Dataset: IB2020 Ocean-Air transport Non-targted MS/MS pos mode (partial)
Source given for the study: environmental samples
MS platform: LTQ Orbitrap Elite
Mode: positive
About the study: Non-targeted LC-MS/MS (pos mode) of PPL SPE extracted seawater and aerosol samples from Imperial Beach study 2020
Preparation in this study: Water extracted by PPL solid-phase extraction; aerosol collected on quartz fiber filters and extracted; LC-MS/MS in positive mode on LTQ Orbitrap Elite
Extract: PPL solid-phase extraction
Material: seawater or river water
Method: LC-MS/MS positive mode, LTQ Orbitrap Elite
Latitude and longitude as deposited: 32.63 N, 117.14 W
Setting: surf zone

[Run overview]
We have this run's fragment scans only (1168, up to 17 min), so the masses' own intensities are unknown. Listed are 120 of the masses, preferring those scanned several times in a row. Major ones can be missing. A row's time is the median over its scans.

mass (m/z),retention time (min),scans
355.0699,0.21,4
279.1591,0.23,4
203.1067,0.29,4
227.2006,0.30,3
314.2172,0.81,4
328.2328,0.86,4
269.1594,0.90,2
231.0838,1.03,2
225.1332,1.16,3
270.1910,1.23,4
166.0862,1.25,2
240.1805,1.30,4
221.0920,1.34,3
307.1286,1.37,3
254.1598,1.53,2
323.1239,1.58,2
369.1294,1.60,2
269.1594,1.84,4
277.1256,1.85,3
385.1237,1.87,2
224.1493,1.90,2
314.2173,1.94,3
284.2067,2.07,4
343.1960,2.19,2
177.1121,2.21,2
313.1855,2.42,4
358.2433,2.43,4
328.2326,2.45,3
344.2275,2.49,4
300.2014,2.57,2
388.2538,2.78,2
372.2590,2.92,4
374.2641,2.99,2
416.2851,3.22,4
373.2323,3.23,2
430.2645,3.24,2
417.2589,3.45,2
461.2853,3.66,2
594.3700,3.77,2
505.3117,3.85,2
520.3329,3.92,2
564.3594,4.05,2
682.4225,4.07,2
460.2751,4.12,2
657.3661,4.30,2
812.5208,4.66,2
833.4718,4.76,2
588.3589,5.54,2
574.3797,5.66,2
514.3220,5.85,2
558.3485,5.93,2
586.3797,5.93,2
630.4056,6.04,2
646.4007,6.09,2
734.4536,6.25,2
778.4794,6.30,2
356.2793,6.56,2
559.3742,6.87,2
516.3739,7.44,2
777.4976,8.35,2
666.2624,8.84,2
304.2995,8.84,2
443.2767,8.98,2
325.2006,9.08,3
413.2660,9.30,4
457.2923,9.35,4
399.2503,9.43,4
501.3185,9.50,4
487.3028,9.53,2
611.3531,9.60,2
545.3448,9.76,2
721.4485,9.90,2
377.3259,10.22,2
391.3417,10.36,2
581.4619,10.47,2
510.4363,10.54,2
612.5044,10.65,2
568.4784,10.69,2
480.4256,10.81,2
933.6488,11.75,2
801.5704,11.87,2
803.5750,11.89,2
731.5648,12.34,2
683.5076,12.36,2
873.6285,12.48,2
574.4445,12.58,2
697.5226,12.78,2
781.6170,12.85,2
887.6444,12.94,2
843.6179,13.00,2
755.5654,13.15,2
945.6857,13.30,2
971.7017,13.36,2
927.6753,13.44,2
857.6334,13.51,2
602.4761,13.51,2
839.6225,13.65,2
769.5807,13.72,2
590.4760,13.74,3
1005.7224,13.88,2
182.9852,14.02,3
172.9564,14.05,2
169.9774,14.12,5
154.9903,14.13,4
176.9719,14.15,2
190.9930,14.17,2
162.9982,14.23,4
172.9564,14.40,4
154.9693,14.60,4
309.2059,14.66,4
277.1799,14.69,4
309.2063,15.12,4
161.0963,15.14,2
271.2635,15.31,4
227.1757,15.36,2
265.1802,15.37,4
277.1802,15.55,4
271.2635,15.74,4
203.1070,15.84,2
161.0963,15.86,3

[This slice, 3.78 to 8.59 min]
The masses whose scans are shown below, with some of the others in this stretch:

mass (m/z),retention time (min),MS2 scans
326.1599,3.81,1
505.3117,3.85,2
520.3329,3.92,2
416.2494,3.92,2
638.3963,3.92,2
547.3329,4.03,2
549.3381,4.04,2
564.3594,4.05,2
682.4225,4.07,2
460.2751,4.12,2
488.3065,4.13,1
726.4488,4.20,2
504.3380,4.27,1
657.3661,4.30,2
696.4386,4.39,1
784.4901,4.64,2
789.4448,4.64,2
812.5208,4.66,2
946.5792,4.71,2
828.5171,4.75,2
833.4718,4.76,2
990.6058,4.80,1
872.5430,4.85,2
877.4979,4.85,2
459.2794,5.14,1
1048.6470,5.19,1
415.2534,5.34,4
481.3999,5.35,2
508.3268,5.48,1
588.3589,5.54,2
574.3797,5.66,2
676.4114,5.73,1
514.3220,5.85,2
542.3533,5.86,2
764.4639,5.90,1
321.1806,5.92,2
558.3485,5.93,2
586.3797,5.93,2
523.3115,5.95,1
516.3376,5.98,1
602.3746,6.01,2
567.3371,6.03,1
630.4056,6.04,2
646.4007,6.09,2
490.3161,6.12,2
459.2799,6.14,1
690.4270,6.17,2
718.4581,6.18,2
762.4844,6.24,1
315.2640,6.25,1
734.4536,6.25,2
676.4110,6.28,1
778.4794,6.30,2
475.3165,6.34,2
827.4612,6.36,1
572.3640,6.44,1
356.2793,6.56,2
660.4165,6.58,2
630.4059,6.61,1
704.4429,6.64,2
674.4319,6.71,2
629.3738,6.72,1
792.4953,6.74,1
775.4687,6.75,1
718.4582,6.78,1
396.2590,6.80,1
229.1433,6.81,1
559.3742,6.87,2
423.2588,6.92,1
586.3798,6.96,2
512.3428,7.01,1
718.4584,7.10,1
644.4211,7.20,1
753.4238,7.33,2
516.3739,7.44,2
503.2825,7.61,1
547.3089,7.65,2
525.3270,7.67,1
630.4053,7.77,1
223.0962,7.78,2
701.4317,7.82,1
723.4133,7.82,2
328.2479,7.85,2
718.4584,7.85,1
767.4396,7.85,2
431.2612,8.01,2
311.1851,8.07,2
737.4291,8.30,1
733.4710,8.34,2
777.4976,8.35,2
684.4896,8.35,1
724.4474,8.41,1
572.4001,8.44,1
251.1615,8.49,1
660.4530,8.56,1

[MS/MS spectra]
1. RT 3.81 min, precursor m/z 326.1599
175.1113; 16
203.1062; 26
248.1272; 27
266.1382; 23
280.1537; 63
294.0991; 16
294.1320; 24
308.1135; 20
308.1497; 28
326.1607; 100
Mass differences fit CH4O to 294.1320, CH2O2 to 280.1537, C2H4O2 to 266.1382. No confident formula. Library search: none.

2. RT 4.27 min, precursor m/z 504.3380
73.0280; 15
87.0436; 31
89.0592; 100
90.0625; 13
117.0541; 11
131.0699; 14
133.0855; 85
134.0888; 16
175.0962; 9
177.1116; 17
C22H50NO11+; most likely C22H46O11 as [M+NH4]+. No structure assigned. (p = 0.83). Class: Organooxygen compounds.
Annotated peaks:
  177.1116 C8H17O4+
  175.0962 C8H15O4+
  131.0699 C6H11O3+
  117.0541 C5H9O3+
  89.0592 C4H9O2+
  87.0436 C4H7O2+
  73.0280 C3H5O2+
Possible structures for C22H46O11 [M+NH4]+ (probability):
  CCOCCOCCOCCOCCOCCOCCOCCOCCOCCOCCO (0.10)
  OCCOCCOCCOCCOCCCCOCCOCCOCCOCCOCCO (0.07)
  something else (0.83)

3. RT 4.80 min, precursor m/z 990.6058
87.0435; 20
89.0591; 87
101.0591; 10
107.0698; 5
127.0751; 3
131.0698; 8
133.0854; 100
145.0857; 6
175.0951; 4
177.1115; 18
By mass alone: 145.0857 C7H13O3+, 131.0698 C6H11O3+, 107.0698 C4H11O3+, 101.0591 C5H9O2+, 89.0591 C4H9O2+, 87.0435 C4H7O2+. Commonly read as 89.0591 (polyethylene glycol unit), though other structures fit. No confident formula. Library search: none.

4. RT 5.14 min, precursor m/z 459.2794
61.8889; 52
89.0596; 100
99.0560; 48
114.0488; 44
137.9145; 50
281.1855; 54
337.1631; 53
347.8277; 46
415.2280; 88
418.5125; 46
[M+H]+ of C20H42O11; best candidate, uncertain: decaethylene glycol, OCCOCCOCCOCCOCCOCCOCCOCCOCCOCCO.

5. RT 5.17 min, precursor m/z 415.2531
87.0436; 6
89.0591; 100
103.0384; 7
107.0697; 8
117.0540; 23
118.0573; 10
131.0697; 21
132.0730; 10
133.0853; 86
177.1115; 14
Likely Nonaethylene glycol, OCCOCCOCCOCCOCCOCCOCCOCCOCCO (C18H38O10, [M+H]+). (p = 0.73). Class: Organooxygen compounds.
Annotated peaks:
  177.1115 C8H17O4+ from *CCOCCOCCOCCO
  131.0697 C6H11O3+
  117.0540 C5H9O3+
  107.0697 C4H11O3+ from *OCCOCCO
  103.0384 C4H7O3+
  89.0591 C4H9O2+ from *CCOCCO
  87.0436 C4H7O2+
Possible structures for C18H38O10 [M+H]+ (probability):
  Nonaethylene glycol, OCCOCCOCCOCCOCCOCCOCCOCCOCCO (0.73)
  something else (0.27)

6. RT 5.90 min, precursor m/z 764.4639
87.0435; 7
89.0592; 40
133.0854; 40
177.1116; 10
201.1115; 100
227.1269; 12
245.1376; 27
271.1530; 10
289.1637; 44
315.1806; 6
C34H70NO17+; most likely C34H66O17 as [M+NH4]+. No structure assigned. (p = 0.82).
Annotated peaks:
  289.1637 C14H25O6+
  271.1530 C14H23O5+
  245.1376 C12H21O5+
  227.1269 C12H19O4+
  201.1115 C10H17O4+
  177.1116 C8H17O4+
  89.0592 C4H9O2+
  87.0435 C4H7O2+
Possible structures for C34H66O17 [M+NH4]+ (probability):
  O=C(O)CCCCCCC(=O)OCCOCCOCCOCCOCCOCCOCCOCCOCCOCCOCCOCCOCCO (in silico) (0.15)
  something else (0.85)

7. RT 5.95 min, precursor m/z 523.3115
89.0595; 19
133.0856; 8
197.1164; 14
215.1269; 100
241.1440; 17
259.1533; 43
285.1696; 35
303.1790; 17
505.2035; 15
Best ion formula, uncertain: C25H47O11+. Another ion of the same compound would help confirm this. (p = 0.56).
Annotated peaks:
  303.1790 C15H27O6+
  285.1696 C15H25O5+
  259.1533 C13H23O5+
  215.1269 C11H19O4+
  197.1164 C11H17O3+
  89.0595 C4H9O2+

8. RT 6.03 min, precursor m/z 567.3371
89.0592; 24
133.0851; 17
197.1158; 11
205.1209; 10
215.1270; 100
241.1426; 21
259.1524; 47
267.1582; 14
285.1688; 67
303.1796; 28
Best ion formula, uncertain: C27H51O12+. (p = 0.71).
Annotated peaks:
  303.1796 C15H27O6+
  285.1688 C15H25O5+
  267.1582 C15H23O4+
  259.1524 C13H23O5+
  241.1426 C13H21O4+
  215.1270 C11H19O4+
  205.1209 C13H17O2+
  197.1158 C11H17O3+
  89.0592 C4H9O2+

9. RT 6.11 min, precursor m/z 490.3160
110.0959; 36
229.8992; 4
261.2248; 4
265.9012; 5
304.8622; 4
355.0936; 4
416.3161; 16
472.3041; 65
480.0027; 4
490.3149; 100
Best ion formula, uncertain: C28H44NO6+. This scan alone may not settle the call. (p = 0.81).
Annotated peaks:
  490.3149 C28H44NO6+ (precursor)
  472.3041 C28H42NO5+ (H2O lost)
  110.0959 C7H12N+

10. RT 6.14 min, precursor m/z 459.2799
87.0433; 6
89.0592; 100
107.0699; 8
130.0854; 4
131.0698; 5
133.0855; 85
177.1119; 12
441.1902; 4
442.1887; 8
[M+H]+ of C20H42O11; probably decaethylene glycol, OCCOCCOCCOCCOCCOCCOCCOCCOCCOCCO or a near isomer. (p = 0.86). Class: Organooxygen compounds.
Annotated peaks:
  177.1119 C8H17O4+
  131.0698 C6H11O3+
  107.0699 C4H11O3+
  89.0592 C4H9O2+
  87.0433 C4H7O2+
Possible structures for C20H42O11 [M+H]+ (probability):
  decaethylene glycol, OCCOCCOCCOCCOCCOCCOCCOCCOCCOCCO (0.44)
  something else (0.56)

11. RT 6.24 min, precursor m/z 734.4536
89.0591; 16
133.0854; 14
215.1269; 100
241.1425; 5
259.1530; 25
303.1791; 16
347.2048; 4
C33H68NO16+; most likely C33H64O16 as [M+NH4]+. No structure assigned. (p = 0.87).
Annotated peaks:
  303.1791 C15H27O6+
  259.1530 C13H23O5+
  241.1425 C13H21O4+
  215.1269 C11H19O4+
  89.0591 C4H9O2+

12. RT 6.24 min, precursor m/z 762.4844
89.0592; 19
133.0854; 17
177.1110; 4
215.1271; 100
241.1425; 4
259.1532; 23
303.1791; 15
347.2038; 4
C35H72NO16+; most likely C35H68O16 as [M+NH4]+. No structure assigned. (p = 0.76).
Annotated peaks:
  347.2038 C17H31O7+
  303.1791 C15H27O6+
  259.1532 C13H23O5+
  241.1425 C13H21O4+
  215.1271 C11H19O4+
  177.1110 C8H17O4+
  89.0592 C4H9O2+

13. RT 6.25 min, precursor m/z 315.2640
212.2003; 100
Likely 2-[3-(decanoylamino)propyl-dimethylazaniumyl]acetate, CCCCCCCCCC(=O)NCCC[N+](C)(C)CC(=O)[O-] (C17H34N2O3, [M+H]+). (p = 0.72).
Annotated peaks:
  212.2003 C13H26NO+ from *CCCNC(=O)CCCCCCCCC
Possible structures for C17H34N2O3 [M+H]+ (probability):
  2-[3-(decanoylamino)propyl-dimethylazaniumyl]acetate, CCCCCCCCCC(=O)NCCC[N+](C)(C)CC(=O)[O-] (0.72)
  something else (0.28)

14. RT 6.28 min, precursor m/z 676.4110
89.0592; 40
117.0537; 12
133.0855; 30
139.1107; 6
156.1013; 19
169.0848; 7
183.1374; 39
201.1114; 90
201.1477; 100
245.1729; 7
By mass alone: 156.1013 C8H14NO2+, 117.0537 C5H9O3+, 89.0592 C4H9O2+. Commonly read as 89.0592 (polyethylene glycol unit), though other structures fit. No confident formula. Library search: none.

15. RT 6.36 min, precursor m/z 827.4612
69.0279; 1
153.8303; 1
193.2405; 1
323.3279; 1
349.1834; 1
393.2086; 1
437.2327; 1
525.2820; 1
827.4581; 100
Ion formula C37H72NaO18+; adduct and structure open. Another ion of the same compound would help confirm this.

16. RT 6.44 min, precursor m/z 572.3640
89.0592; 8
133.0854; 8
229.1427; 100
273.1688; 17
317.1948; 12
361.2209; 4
[M+NH4]+ of C26H50O12; best candidate, uncertain: O=C(CCCCCCCCC(=O)OCCOCCOCCOCCO)OCCOCCOCCOCCO. (p = 0.67).
Annotated peaks:
  273.1688 C14H25O5+
  229.1427 C12H21O4+
  89.0592 C4H9O2+
Possible structures for C26H50O12 [M+NH4]+ (probability):
  O=C(CCCCCCCCC(=O)OCCOCCOCCOCCO)OCCOCCOCCOCCO (0.67)
  something else (0.33)

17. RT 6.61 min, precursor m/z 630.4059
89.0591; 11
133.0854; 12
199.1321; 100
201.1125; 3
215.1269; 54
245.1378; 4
C29H60NO13+; most likely C29H56O13 as [M+NH4]+. No structure assigned. (p = 0.86).
Annotated peaks:
  215.1269 C11H19O4+
  199.1321 C11H19O3+
  89.0591 C4H9O2+

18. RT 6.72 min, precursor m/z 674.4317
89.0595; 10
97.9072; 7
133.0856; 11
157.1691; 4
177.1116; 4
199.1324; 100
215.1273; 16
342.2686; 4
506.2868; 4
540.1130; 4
C31H64NO14+; most likely C31H60O14 as [M+NH4]+. No structure assigned. (p = 0.72).
Annotated peaks:
  215.1273 C11H19O4+
  199.1324 C11H19O3+
  177.1116 C8H17O4+
  89.0595 C4H9O2+

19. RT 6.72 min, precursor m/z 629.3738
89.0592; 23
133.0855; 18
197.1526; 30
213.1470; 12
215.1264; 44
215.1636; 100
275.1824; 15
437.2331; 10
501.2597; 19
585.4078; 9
C29H57O14+; most likely C29H56O14 as [M+H]+. No structure assigned. This scan alone may not settle the call. (p = 0.89).
Annotated peaks:
  215.1636 C12H23O3+
  215.1264 C11H19O4+
  213.1470 C12H21O3+
  197.1526 C12H21O2+
  89.0592 C4H9O2+
Possible structures for C29H56O14 [M+H]+ (probability):
  O=C(O)CCCCCCCC(=O)OCCOCCOCCOCCOCCOCCOCCOCCOCCOCCO (in silico) (0.11)
  something else (0.89)

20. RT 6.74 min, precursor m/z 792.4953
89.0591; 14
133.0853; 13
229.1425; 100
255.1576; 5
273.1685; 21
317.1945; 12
C36H74NO17+; most likely C36H70O17 as [M+NH4]+. No structure assigned. (p = 0.80).
Annotated peaks:
  317.1945 C16H29O6+
  273.1685 C14H25O5+
  255.1576 C14H23O4+
  229.1425 C12H21O4+
  89.0591 C4H9O2+

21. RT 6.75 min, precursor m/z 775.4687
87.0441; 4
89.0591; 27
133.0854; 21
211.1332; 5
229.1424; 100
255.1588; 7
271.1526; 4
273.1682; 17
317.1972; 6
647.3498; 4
Comes out with scan 20, and the two masses fit one molecule, C36H70O17, as [M+NH4]+ there and [M+H]+ here. The ion is then C36H71O17+.
Annotated peaks:
  273.1682 C14H25O5+
  271.1526 C14H23O5+
  255.1588 C14H23O4+
  229.1424 C12H21O4+
  89.0591 C4H9O2+
Possible structures for C36H70O17 [M+H]+ (probability):
  O=C(O)CCCCCCCCC(=O)OCCOCCOCCOCCOCCOCCOCCOCCOCCOCCOCCOCCOCCO (in silico) (0.11)
  O=C(CCCCCCCCC(=O)OCCOCCOCCOCCOCCOCCOCCO)OCCOCCOCCOCCOCCOCCO (in silico) (0.03)
  something else (0.86)

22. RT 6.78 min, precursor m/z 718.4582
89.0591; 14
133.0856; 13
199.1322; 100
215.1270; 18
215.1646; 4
C33H68NO15+; most likely C33H64O15 as [M+NH4]+. No structure assigned. (p = 0.72).
Annotated peaks:
  215.1270 C11H19O4+
  199.1322 C11H19O3+
  89.0591 C4H9O2+

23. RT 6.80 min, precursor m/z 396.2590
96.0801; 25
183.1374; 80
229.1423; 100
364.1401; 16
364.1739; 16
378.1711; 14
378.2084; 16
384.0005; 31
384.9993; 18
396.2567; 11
Ion formula C18H38NO8+; adduct and structure open. This scan alone may not settle the call.

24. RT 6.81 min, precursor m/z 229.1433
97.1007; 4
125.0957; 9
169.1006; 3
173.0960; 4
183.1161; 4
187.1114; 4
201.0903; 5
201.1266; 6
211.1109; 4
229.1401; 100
Mass differences fit C5H8O4 to 97.1007. By mass alone: 125.0957 C8H13O+, 97.1007 C7H13+. No confident formula. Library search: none.

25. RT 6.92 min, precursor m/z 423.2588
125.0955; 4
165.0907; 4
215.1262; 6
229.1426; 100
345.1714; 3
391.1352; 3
C20H39O9+; most likely C20H38O9 as [M+H]+. No structure assigned. This scan alone may not settle the call. (p = 0.91).
Annotated peaks:
  229.1426 C12H21O4+ (C8H18O5 lost)
  215.1262 C11H19O4+
  125.0955 C8H13O+
Possible structures for C20H38O9 [M+H]+ (probability):
  O=C(O)CCCCCCCCC(=O)OCCOCCOCCOCCOCCO (0.32)
  something else (0.68)

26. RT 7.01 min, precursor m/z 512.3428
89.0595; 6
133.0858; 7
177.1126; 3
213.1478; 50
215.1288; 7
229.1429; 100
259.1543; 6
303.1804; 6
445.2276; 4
Best ion formula, uncertain: C24H50NO10+. Another ion of the same compound would help confirm this. (p = 0.55).
Annotated peaks:
  229.1429 C12H21O4+
  213.1478 C12H21O3+
  89.0595 C4H9O2+

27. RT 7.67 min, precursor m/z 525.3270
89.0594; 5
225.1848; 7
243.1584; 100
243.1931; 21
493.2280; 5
Best ion formula, uncertain: C25H49O11+. Another ion of the same compound would help confirm this. (p = 0.68).
Annotated peaks:
  243.1584 C13H23O4+
  225.1848 C14H25O2+
  89.0594 C4H9O2+

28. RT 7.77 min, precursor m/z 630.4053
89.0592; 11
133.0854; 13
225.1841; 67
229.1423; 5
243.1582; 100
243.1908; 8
C29H60NO13+; most likely C29H56O13 as [M+NH4]+. No structure assigned. (p = 0.88).
Annotated peaks:
  243.1582 C13H23O4+
  229.1423 C12H21O4+
  225.1841 C14H25O2+
  89.0592 C4H9O2+

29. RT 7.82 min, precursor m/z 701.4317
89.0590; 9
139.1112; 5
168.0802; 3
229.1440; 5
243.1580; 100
Best ion formula, uncertain: C33H65O15+. Another ion of the same compound would help confirm this. (p = 0.82).
Annotated peaks:
  243.1580 C13H23O4+
  139.1112 C9H15O+
  89.0590 C4H9O2+

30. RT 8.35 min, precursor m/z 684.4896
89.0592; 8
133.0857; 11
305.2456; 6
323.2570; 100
By mass alone: 89.0592 C4H9O2+. No confident formula. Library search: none.

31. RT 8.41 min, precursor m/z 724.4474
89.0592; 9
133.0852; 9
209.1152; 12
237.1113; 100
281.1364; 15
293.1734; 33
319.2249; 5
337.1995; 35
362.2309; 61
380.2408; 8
By mass alone: 89.0592 C4H9O2+. No confident formula. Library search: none.

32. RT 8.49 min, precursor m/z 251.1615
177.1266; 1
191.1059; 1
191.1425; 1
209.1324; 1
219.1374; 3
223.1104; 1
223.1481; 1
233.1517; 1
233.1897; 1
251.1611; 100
No confident formula. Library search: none.

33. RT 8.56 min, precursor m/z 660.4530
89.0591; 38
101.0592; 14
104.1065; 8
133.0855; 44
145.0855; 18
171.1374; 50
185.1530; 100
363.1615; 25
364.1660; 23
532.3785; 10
Best ion formula, uncertain: C31H66NO13+. (p = 0.58).
Annotated peaks:
  185.1530 C11H21O2+
  171.1374 C10H19O2+
  145.0855 C7H13O3+
  101.0592 C5H9O2+
  89.0591 C4H9O2+

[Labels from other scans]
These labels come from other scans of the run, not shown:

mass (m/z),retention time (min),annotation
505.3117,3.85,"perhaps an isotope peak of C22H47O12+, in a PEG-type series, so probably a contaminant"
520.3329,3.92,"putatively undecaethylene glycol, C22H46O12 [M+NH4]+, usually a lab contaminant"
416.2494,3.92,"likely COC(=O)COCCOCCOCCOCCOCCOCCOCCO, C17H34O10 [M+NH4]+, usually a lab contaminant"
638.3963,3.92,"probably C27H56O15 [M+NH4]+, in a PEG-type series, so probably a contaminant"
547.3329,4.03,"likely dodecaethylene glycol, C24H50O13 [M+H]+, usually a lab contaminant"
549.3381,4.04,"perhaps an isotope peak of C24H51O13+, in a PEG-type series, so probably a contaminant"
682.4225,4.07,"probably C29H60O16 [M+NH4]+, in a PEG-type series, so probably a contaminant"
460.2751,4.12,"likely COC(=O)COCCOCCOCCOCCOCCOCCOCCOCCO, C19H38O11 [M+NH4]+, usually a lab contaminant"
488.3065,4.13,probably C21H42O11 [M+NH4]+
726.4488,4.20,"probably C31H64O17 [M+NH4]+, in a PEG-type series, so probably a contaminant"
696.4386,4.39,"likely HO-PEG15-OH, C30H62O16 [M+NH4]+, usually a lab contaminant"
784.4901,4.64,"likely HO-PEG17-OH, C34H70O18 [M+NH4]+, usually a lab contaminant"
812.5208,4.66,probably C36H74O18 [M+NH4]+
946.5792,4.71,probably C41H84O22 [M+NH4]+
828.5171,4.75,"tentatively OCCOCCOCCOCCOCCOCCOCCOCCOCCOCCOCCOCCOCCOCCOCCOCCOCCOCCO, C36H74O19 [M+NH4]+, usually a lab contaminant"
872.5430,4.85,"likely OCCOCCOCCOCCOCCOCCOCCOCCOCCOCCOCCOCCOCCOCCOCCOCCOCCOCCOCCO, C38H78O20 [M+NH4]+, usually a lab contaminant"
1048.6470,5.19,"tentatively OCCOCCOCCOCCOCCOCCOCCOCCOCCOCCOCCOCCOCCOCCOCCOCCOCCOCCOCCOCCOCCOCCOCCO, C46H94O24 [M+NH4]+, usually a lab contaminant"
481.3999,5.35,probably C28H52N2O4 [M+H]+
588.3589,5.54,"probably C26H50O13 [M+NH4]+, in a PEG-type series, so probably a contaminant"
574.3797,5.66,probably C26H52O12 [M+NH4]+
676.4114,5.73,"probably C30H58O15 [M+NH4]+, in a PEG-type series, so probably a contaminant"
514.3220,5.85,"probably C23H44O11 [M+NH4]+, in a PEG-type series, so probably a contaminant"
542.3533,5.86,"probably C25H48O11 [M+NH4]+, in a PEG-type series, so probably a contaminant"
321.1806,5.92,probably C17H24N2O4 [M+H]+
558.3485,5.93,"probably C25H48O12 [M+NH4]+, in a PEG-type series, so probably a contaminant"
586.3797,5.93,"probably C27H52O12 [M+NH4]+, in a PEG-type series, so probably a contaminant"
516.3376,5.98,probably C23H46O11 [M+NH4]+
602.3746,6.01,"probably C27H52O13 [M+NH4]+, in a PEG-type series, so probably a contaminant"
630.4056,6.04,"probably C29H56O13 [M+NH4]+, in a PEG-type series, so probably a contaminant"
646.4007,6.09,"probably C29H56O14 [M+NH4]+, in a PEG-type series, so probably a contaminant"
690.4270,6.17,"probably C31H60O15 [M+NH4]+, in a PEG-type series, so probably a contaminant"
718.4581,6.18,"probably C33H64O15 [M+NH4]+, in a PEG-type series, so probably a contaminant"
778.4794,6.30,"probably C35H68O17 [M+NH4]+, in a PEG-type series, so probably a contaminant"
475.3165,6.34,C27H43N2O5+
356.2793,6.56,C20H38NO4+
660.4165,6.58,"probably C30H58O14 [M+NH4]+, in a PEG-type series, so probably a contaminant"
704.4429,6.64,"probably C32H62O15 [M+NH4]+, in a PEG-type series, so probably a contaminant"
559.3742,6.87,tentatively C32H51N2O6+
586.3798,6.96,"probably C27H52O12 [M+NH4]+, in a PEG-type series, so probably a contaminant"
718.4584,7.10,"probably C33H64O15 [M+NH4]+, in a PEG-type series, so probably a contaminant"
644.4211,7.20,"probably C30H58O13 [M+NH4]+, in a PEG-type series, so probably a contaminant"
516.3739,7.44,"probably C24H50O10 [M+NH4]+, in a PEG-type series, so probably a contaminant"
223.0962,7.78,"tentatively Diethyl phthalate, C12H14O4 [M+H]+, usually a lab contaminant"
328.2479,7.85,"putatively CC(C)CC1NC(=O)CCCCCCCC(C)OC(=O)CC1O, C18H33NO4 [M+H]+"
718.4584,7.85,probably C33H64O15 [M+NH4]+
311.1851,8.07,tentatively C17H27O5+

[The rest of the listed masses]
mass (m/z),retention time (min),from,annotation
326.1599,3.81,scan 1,unknown
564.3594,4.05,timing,"probably [M+NH4]+ of the molecule that gives 547.3329 (likely dodecaethylene glycol), usually a lab contaminant"
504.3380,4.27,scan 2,probably C22H46O11 [M+NH4]+
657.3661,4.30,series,"probably an ethoxylated polymer, in a series with steps of C2H4O"
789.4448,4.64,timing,"probably [M+Na]+ of the molecule that gives 784.4901 (likely HO-PEG17-OH), usually a lab contaminant"
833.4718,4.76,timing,"probably [M+Na]+ of the molecule that gives 828.5171 (C36H74O19), usually a lab contaminant"
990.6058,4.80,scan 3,unknown
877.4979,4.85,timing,"probably [M+Na]+ of the molecule that gives 872.5430 (C38H78O20), usually a lab contaminant"
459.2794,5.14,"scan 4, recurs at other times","tentatively decaethylene glycol, C20H42O11 [M+H]+, usually a lab contaminant (perhaps background, or a peak's tail)"
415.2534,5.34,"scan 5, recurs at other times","likely Nonaethylene glycol, C18H38O10 [M+H]+, usually a lab contaminant (perhaps background, or a peak's tail)"
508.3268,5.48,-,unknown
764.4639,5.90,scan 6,"probably C34H66O17 [M+NH4]+, in a PEG-type series, so probably a contaminant"
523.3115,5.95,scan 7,tentatively C25H47O11+
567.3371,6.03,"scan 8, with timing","probably [M+H-H2O]+ of the molecule that gives 602.3746 (C27H52O13), in a PEG-type series, so probably a contaminant"
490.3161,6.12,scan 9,tentatively C28H44NO6+
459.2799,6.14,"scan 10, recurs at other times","likely decaethylene glycol or an isomer, C20H42O11 [M+H]+, usually a lab contaminant (perhaps background, or a peak's tail)"
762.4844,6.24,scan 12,"probably C35H68O16 [M+NH4]+, in a PEG-type series, so probably a contaminant"
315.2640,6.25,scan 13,"likely 2-[3-(decanoylamino)propyl-dimethylazaniumyl]acetate, C17H34N2O3 [M+H]+, usually a lab contaminant"
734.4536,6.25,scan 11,"probably C33H64O16 [M+NH4]+, in a PEG-type series, so probably a contaminant"
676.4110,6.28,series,"probably an ethoxylated polymer, in a series with steps of C2H4O"
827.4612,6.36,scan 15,probably C37H72NaO18+
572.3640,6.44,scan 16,"tentatively O=C(CCCCCCCCC(=O)OCCOCCOCCOCCO)OCCOCCOCCOCCO, C26H50O12 [M+NH4]+, usually a lab contaminant"
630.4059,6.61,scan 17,"probably C29H56O13 [M+NH4]+, in a PEG-type series, so probably a contaminant"
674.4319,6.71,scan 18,"probably C31H60O14 [M+NH4]+, in a PEG-type series, so probably a contaminant"
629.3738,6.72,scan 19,probably C29H56O14 [M+H]+
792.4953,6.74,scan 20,"probably C36H70O17 [M+NH4]+, in a PEG-type series, so probably a contaminant"
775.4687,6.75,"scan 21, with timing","probably [M+H]+ of the molecule that gives 792.4953 (C36H70O17), in a PEG-type series, so probably a contaminant"
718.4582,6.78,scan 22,"probably C33H64O15 [M+NH4]+, in a PEG-type series, so probably a contaminant"
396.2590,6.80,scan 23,probably C18H38NO8+
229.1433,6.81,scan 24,unknown
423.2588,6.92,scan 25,probably C20H38O9 [M+H]+
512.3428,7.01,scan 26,"tentatively C24H50NO10+, in a PEG-type series, so probably a contaminant"
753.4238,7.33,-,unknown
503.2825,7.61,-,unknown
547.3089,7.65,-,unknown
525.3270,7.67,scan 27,tentatively C25H49O11+
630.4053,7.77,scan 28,probably C29H56O13 [M+NH4]+
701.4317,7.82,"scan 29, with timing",probably [M+H]+ of the molecule that gives 718.4584 (C33H64O15)
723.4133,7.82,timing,probably [M+Na]+ of the molecule that gives 718.4584 (C33H64O15)
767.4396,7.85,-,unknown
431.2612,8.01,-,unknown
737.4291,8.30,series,"probably an ethoxylated polymer, in a series with steps of C2H4O"
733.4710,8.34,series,"probably an ethoxylated polymer, in a series with steps of C2H4O"
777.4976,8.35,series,"probably an ethoxylated polymer, in a series with steps of C2H4O"
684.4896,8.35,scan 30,unknown
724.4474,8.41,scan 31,unknown
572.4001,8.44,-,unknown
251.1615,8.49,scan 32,unknown
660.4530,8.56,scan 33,tentatively C31H66NO13+

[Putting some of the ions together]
- At 4.03 min, 2 masses probably come from one molecule, likely dodecaethylene glycol (C24H50O13), usually a lab contaminant: 547.3329 [M+H]+ and 564.3594 [M+NH4]+.
- At 4.64 min, 2 masses probably come from one molecule, likely HO-PEG17-OH (C34H70O18), usually a lab contaminant: 784.4901 [M+NH4]+ and 789.4448 [M+Na]+.
- At 4.75 min, 2 masses probably come from one molecule, tentatively OCCOCCOCCOCCOCCOCCOCCOCCOCCOCCOCCOCCOCCOCCOCCOCCOCCOCCO (C36H74O19), usually a lab contaminant: 828.5171 [M+NH4]+ and 833.4718 [M+Na]+.
- At 4.85 min, 2 masses probably come from one molecule, likely OCCOCCOCCOCCOCCOCCOCCOCCOCCOCCOCCOCCOCCOCCOCCOCCOCCOCCOCCO (C38H78O20), usually a lab contaminant: 872.5430 [M+NH4]+ and 877.4979 [M+Na]+.
- At 6.01 min, 2 masses probably come from one molecule, C27H52O13, in a PEG-type series, so probably a contaminant: 602.3746 [M+NH4]+ and 567.3371 [M+H-H2O]+.
- At 6.74 min, 2 masses probably come from one molecule, C36H70O17, in a PEG-type series, so probably a contaminant: 792.4953 [M+NH4]+ and 775.4687 [M+H]+.
- At 7.85 min, 3 masses probably come from one molecule, C33H64O15: 718.4584 [M+NH4]+, 701.4317 [M+H]+ and 723.4133 [M+Na]+.